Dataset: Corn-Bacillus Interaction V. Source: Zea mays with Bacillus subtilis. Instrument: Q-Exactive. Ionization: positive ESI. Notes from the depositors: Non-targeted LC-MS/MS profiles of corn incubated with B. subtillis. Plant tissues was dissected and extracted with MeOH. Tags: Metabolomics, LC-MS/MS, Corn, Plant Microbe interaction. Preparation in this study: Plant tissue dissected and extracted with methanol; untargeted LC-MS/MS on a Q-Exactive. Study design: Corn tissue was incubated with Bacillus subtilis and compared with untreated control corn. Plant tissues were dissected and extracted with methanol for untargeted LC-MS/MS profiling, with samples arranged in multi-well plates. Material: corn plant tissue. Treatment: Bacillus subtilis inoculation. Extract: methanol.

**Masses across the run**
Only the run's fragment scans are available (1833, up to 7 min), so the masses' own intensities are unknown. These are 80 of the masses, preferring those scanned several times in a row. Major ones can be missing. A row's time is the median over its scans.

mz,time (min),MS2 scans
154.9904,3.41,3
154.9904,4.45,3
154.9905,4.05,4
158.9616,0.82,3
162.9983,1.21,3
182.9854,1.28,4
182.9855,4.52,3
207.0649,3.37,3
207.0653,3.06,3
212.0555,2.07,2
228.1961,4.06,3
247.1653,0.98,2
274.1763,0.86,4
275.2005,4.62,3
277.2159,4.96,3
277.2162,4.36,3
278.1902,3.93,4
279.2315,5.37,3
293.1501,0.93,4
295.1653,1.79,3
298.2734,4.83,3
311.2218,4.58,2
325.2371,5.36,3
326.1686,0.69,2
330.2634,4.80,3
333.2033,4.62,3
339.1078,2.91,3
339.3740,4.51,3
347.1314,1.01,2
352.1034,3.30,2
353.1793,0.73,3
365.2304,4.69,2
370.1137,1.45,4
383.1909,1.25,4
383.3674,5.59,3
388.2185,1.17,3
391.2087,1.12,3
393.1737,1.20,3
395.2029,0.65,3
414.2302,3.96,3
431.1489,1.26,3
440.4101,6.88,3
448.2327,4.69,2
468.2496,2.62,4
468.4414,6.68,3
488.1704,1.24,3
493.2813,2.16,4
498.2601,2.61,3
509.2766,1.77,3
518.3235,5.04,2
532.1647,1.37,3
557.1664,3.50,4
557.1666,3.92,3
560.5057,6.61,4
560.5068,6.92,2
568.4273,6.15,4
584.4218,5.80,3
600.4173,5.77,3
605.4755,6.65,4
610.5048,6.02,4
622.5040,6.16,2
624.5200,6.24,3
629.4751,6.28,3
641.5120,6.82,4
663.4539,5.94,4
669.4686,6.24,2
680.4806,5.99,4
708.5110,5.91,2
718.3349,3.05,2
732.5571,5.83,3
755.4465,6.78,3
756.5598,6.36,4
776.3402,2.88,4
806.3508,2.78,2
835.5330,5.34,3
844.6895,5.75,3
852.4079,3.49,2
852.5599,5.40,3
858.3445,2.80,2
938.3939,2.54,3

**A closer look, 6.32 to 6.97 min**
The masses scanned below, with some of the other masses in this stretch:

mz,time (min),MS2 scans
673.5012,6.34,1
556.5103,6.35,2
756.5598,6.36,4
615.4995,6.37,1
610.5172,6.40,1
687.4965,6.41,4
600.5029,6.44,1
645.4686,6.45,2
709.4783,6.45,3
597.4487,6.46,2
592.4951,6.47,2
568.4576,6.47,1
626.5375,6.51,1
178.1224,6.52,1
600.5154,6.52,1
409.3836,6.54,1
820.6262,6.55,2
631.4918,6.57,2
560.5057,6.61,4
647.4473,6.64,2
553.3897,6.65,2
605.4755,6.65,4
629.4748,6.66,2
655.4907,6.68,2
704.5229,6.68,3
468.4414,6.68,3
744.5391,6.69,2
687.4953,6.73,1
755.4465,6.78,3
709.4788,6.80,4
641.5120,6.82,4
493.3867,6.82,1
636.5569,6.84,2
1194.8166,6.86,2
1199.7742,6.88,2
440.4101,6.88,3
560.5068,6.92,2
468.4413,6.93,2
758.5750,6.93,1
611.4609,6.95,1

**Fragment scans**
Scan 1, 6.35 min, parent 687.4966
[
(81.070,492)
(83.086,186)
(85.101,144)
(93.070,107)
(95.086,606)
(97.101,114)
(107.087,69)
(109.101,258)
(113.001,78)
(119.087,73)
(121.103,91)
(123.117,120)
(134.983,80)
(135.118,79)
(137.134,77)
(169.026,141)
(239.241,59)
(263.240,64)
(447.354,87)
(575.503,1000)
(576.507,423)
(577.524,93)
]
Ion C38H72O8P+, likely [M+H]+ of C38H71O8P; structure open. Class: Glycerophospholipids.
Annotated peaks:
- 575.503 C37H67O4+
- 169.026 C4H10O5P+
- 134.983 C3H4O4P+
- 123.117 C9H15+
- 109.101 C8H13+
- 97.101 C7H13+
- 95.086 C7H11+
- 93.070 C7H9+
- 85.101 C6H13+
- 83.086 C6H11+
- 81.070 C6H9+

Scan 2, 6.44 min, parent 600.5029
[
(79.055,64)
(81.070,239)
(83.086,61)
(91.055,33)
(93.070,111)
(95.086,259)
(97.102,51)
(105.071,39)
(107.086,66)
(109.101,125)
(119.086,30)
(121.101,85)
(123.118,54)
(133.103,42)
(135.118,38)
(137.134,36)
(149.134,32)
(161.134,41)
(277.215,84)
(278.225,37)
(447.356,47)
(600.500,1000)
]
By mass alone: 121.101 C9H13+, 119.086 C9H11+, 109.101 C8H13+, 107.086 C8H11+, 105.071 C8H9+, 97.102 C7H13+, 95.086 C7H11+, 93.070 C7H9+, 91.055 C7H7+, 83.086 C6H11+, 81.070 C6H9+, 79.055 C6H7+. No formula scored well. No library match.

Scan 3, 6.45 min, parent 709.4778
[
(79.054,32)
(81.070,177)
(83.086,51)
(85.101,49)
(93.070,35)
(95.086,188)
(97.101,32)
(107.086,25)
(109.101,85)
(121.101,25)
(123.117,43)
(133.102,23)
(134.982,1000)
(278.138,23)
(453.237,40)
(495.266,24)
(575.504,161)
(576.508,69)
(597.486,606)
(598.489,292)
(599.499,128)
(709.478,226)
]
Ion C38H71NaO8P+, likely [M+Na]+ of C38H71O8P; structure open. Class: Glycerophospholipids.
Annotated peaks:
- 709.478 precursor
- 599.499 C37H68NaO4+
- 134.982 CH5NaO4P+
- 123.117 C9H15+
- 109.101 C8H13+
- 95.086 C7H11+
- 85.101 C6H13+
- 83.086 C6H11+
- 81.070 C6H9+

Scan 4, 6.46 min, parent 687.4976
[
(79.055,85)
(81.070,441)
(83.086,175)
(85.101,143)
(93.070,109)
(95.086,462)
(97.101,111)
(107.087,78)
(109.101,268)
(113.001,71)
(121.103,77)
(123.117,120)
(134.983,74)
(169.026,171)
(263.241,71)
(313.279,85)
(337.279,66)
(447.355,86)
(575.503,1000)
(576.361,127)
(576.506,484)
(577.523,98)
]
Ion C38H72O8P+, likely [M+H]+ of C38H71O8P; structure open. Class: Glycerophospholipids.
Annotated peaks:
- 577.523 C37H69O4+
- 575.503 C37H67O4+
- 169.026 C4H10O5P+
- 134.983 C3H4O4P+
- 123.117 C9H15+
- 109.101 C8H13+
- 97.101 C7H13+
- 95.086 C7H11+
- 93.070 C7H9+
- 85.101 C6H13+
- 83.086 C6H11+
- 81.070 C6H9+
- 79.055 C6H7+

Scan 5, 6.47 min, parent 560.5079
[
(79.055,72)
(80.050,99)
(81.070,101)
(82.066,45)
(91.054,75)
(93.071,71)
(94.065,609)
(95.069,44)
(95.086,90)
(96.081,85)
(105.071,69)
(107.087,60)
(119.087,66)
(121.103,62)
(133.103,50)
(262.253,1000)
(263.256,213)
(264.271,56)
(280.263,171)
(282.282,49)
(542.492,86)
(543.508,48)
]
Ion C36H66NO3+, likely [M+H]+ of C36H65NO3; structure open.
Annotated peaks:
- 542.492 C36H64NO2+
- 280.263 C18H34NO+
- 262.253 C18H32N+
- 107.087 C8H11+
- 96.081 C6H10N+
- 95.086 C7H11+
- 94.065 C6H8N+
- 93.071 C7H9+
- 91.054 C7H7+
- 82.066 C5H8N+
- 81.070 C6H9+
- 80.050 C5H6N+
- 79.055 C6H7+

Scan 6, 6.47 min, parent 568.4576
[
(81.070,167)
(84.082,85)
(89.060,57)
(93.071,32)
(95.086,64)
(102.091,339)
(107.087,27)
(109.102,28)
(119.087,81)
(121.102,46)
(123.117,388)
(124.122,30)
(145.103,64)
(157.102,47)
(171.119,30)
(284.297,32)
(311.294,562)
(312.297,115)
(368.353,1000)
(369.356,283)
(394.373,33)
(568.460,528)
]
Ion C33H62NO6+, likely [M+H]+ of C33H61NO6; structure open. Class: Fatty Acyls.
Annotated peaks:
- 568.460 precursor
- 368.353 C23H46NO2+
- 311.294 C20H39O2+
- 157.102 C12H13+
- 123.117 C9H15+
- 121.102 C9H13+
- 102.091 C5H12NO+
- 95.086 C7H11+
- 84.082 C5H10N+
- 81.070 C6H9+
Ranked candidates for C33H61NO6 [M+H]+:
- 22% CCCCCCCCCCCCCCCCCC(=O)OCCN1C(C)(C)CC(OC(=O)CCC(=O)O)CC1(C)C (in silico)
- 78% other

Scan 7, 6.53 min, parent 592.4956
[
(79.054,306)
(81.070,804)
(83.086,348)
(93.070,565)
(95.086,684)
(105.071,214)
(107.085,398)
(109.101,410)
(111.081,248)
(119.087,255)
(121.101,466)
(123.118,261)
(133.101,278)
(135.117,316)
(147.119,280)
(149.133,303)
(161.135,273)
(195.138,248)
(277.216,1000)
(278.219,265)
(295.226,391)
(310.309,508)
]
The ion is C36H66NO5+.
Annotated peaks:
- 310.309 C20H40NO+
- 295.226 C18H31O3+
- 277.216 C18H29O2+
- 195.138 C12H19O2+
- 149.133 C11H17+
- 135.117 C10H15+
- 133.101 C10H13+
- 121.101 C9H13+
- 111.081 C7H11O+
- 109.101 C8H13+
- 107.085 C8H11+
- 95.086 C7H11+
- 93.070 C7H9+
- 83.086 C6H11+
- 81.070 C6H9+
- 79.054 C6H7+

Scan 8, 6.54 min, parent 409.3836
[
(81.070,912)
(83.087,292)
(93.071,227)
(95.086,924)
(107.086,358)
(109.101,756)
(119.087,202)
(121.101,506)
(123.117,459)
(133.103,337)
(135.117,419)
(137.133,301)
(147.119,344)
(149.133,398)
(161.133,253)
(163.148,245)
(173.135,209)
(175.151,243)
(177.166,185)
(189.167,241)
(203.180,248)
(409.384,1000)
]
The ion is C30H49+.
Annotated peaks:
- 409.384 precursor
- 203.180 C15H23+
- 163.148 C12H19+
- 161.133 C12H17+
- 149.133 C11H17+
- 137.133 C10H17+
- 135.117 C10H15+
- 123.117 C9H15+
- 121.101 C9H13+
- 109.101 C8H13+
- 107.086 C8H11+
- 95.086 C7H11+
- 81.070 C6H9+

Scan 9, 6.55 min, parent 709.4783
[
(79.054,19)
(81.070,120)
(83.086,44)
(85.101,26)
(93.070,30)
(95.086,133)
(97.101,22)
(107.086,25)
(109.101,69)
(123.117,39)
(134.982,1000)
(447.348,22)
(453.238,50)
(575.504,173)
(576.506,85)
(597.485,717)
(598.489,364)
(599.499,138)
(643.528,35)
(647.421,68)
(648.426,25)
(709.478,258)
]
Ion C38H71NaO8P+, likely [M+Na]+ of C38H71O8P; structure open. Class: Glycerophospholipids.
Annotated peaks:
- 709.478 precursor
- 599.499 C37H68NaO4+
- 453.238 C22H39NaO6P+
- 134.982 CH5NaO4P+
- 109.101 C8H13+
- 95.086 C7H11+
- 83.086 C6H11+
- 81.070 C6H9+

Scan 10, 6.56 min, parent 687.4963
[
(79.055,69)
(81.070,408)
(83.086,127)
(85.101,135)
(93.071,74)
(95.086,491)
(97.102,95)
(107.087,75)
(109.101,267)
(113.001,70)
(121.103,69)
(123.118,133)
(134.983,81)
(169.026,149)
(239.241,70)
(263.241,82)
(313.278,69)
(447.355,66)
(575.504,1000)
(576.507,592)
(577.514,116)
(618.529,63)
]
Ion C38H72O8P+, likely [M+H]+ of C38H71O8P; structure open. Class: Glycerophospholipids.
Annotated peaks:
- 575.504 C37H67O4+
- 169.026 C4H10O5P+
- 113.001 CH6O4P+
- 109.101 C8H13+
- 97.102 C7H13+
- 95.086 C7H11+
- 93.071 C7H9+
- 85.101 C6H13+
- 83.086 C6H11+
- 81.070 C6H9+
- 79.055 C6H7+

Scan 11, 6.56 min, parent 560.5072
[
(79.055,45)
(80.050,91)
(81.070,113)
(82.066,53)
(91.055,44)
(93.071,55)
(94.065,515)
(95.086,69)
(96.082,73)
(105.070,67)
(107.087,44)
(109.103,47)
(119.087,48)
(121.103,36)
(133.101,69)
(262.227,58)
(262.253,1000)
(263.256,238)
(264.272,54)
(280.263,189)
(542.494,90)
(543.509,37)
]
Ion C36H66NO3+, likely [M+H]+ of C36H65NO3; structure open.
Annotated peaks:
- 542.494 C36H64NO2+
- 280.263 C18H34NO+
- 262.253 C18H32N+
- 133.101 C10H13+
- 105.070 C8H9+
- 96.082 C6H10N+
- 95.086 C7H11+
- 94.065 C6H8N+
- 93.071 C7H9+
- 91.055 C7H7+
- 82.066 C5H8N+
- 81.070 C6H9+
- 80.050 C5H6N+
- 79.055 C6H7+

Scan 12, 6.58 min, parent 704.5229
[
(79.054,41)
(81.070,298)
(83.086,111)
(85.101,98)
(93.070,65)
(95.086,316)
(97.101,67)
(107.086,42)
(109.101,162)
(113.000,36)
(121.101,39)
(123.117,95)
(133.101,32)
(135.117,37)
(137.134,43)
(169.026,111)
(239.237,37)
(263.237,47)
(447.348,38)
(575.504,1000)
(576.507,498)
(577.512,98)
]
The ion is C38H75NO8P+. Class: Glycerophospholipids.
Annotated peaks:
- 575.504 C37H67O4+
- 263.237 C18H31O+
- 169.026 C4H10O5P+
- 123.117 C9H15+
- 109.101 C8H13+
- 107.086 C8H11+
- 97.101 C7H13+
- 95.086 C7H11+
- 93.070 C7H9+
- 85.101 C6H13+
- 83.086 C6H11+
- 81.070 C6H9+
- 79.054 C6H7+

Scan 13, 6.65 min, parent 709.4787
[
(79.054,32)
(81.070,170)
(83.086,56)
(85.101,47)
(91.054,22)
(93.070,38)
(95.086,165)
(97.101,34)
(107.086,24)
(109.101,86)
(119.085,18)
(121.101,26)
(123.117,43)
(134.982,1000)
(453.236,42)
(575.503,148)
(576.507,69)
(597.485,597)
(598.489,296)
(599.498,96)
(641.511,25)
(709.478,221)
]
Ion C38H71NaO8P+, likely [M+Na]+ of C38H71O8P; structure open. Class: Glycerophospholipids.
Annotated peaks:
- 709.478 precursor
- 599.498 C37H68NaO4+
- 453.236 C22H39NaO6P+
- 134.982 CH5NaO4P+
- 123.117 C9H15+
- 109.101 C8H13+
- 95.086 C7H11+
- 85.101 C6H13+
- 83.086 C6H11+
- 81.070 C6H9+

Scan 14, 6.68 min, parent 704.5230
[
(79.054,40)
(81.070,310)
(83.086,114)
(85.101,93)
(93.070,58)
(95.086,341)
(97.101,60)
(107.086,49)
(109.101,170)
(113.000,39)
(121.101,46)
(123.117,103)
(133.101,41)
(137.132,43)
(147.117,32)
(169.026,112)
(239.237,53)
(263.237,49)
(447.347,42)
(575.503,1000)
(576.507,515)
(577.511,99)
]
The ion is C38H75NO8P+. Class: Glycerophospholipids.
Annotated peaks:
- 575.503 C37H67O4+
- 263.237 C18H31O+
- 239.237 C16H31O+
- 169.026 C4H10O5P+
- 137.132 C10H17+
- 133.101 C10H13+
- 123.117 C9H15+
- 121.101 C9H13+
- 109.101 C8H13+
- 107.086 C8H11+
- 97.101 C7H13+
- 95.086 C7H11+
- 93.070 C7H9+
- 85.101 C6H13+
- 83.086 C6H11+
- 81.070 C6H9+
- 79.054 C6H7+

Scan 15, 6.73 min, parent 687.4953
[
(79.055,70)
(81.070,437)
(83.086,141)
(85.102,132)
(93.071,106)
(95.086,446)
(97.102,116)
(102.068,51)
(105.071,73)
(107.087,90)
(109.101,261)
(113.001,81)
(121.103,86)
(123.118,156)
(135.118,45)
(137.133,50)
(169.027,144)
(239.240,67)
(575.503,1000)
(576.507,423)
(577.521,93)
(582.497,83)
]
Ion C38H72O8P+, likely [M+H]+ of C38H71O8P; structure open. Class: Glycerophospholipids.
Annotated peaks:
- 577.521 C37H69O4+
- 575.503 C37H67O4+
- 169.027 C4H10O5P+
- 137.133 C10H17+
- 109.101 C8H13+
- 105.071 C8H9+
- 97.102 C7H13+
- 95.086 C7H11+
- 93.071 C7H9+
- 85.102 C6H13+
- 83.086 C6H11+
- 81.070 C6H9+
- 79.055 C6H7+

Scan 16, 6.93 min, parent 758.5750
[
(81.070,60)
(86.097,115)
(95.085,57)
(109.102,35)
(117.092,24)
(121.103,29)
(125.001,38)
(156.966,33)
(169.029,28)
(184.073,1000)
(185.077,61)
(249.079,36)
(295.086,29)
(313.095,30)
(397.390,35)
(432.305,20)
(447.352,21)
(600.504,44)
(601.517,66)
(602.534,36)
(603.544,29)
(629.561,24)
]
Lipid PC 34:2 (C42H80NO8P, [M+H]+); chains and positions are not fixed.
Annotated peaks:
- 601.517 C39H69O4+
- 184.073 C5H15NO4P+
- 95.085 C7H11+
- 86.097 C5H12N+
- 81.070 C6H9+

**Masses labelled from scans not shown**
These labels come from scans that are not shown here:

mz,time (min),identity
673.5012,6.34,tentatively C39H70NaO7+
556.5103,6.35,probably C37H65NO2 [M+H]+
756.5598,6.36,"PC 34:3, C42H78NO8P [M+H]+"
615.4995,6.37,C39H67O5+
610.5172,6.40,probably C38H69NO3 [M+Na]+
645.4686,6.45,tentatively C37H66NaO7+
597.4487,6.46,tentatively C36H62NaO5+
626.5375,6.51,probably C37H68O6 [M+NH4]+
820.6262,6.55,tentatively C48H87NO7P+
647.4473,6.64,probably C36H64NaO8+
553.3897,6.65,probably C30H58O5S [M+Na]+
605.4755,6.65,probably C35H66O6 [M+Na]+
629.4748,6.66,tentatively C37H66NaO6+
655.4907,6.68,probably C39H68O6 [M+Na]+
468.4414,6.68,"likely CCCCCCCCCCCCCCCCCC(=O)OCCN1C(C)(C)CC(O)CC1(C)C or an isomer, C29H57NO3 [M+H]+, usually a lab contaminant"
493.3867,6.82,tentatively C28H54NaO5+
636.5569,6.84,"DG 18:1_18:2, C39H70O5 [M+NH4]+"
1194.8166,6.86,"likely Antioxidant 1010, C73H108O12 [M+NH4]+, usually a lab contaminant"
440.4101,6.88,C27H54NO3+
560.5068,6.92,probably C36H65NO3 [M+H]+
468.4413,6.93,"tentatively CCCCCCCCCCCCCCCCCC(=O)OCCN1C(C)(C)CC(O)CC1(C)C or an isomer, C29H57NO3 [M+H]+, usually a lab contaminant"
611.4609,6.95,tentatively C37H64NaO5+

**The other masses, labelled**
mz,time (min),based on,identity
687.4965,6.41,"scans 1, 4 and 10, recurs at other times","probably C38H71O8P [M+H]+ (perhaps background, or a peak's tail)"
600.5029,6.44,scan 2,unknown
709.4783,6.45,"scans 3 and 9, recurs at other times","probably C38H71O8P [M+Na]+ (perhaps background, or a peak's tail)"
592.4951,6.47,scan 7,C36H66NO5+
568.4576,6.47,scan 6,probably C33H61NO6 [M+H]+
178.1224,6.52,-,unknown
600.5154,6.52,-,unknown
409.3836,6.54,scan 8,C30H49+
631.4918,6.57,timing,probably [M+Na]+ of the molecule that gives 626.5375 (C37H68O6)
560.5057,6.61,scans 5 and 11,probably C36H65NO3 [M+H]+
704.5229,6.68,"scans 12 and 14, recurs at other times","C38H75NO8P+ (perhaps background, or a peak's tail)"
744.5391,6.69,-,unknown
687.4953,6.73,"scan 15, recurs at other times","probably C38H71O8P [M+H]+ (perhaps background, or a peak's tail)"
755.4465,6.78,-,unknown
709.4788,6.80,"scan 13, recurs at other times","probably C38H71O8P [M+Na]+ (perhaps background, or a peak's tail)"
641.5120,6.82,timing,probably [M+Na]+ of the molecule that gives 636.5569 (DG 18:1_18:2)
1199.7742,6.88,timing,"probably [M+Na]+ of the molecule that gives 1194.8166 (likely Antioxidant 1010), usually a lab contaminant"
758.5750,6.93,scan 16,"PC 34:2, C42H80NO8P [M+H]+"

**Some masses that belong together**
- At 6.51 min, 2 masses probably come from one molecule, C37H68O6: 626.5375 [M+NH4]+ and 631.4918 [M+Na]+.
- At 6.84 min, 2 masses probably come from one molecule, DG 18:1_18:2 (C39H70O5): 636.5569 [M+NH4]+ and 641.5120 [M+Na]+.
- At 6.86 min, 2 masses probably come from one molecule, likely Antioxidant 1010 (C73H108O12), usually a lab contaminant: 1194.8166 [M+NH4]+ and 1199.7742 [M+Na]+.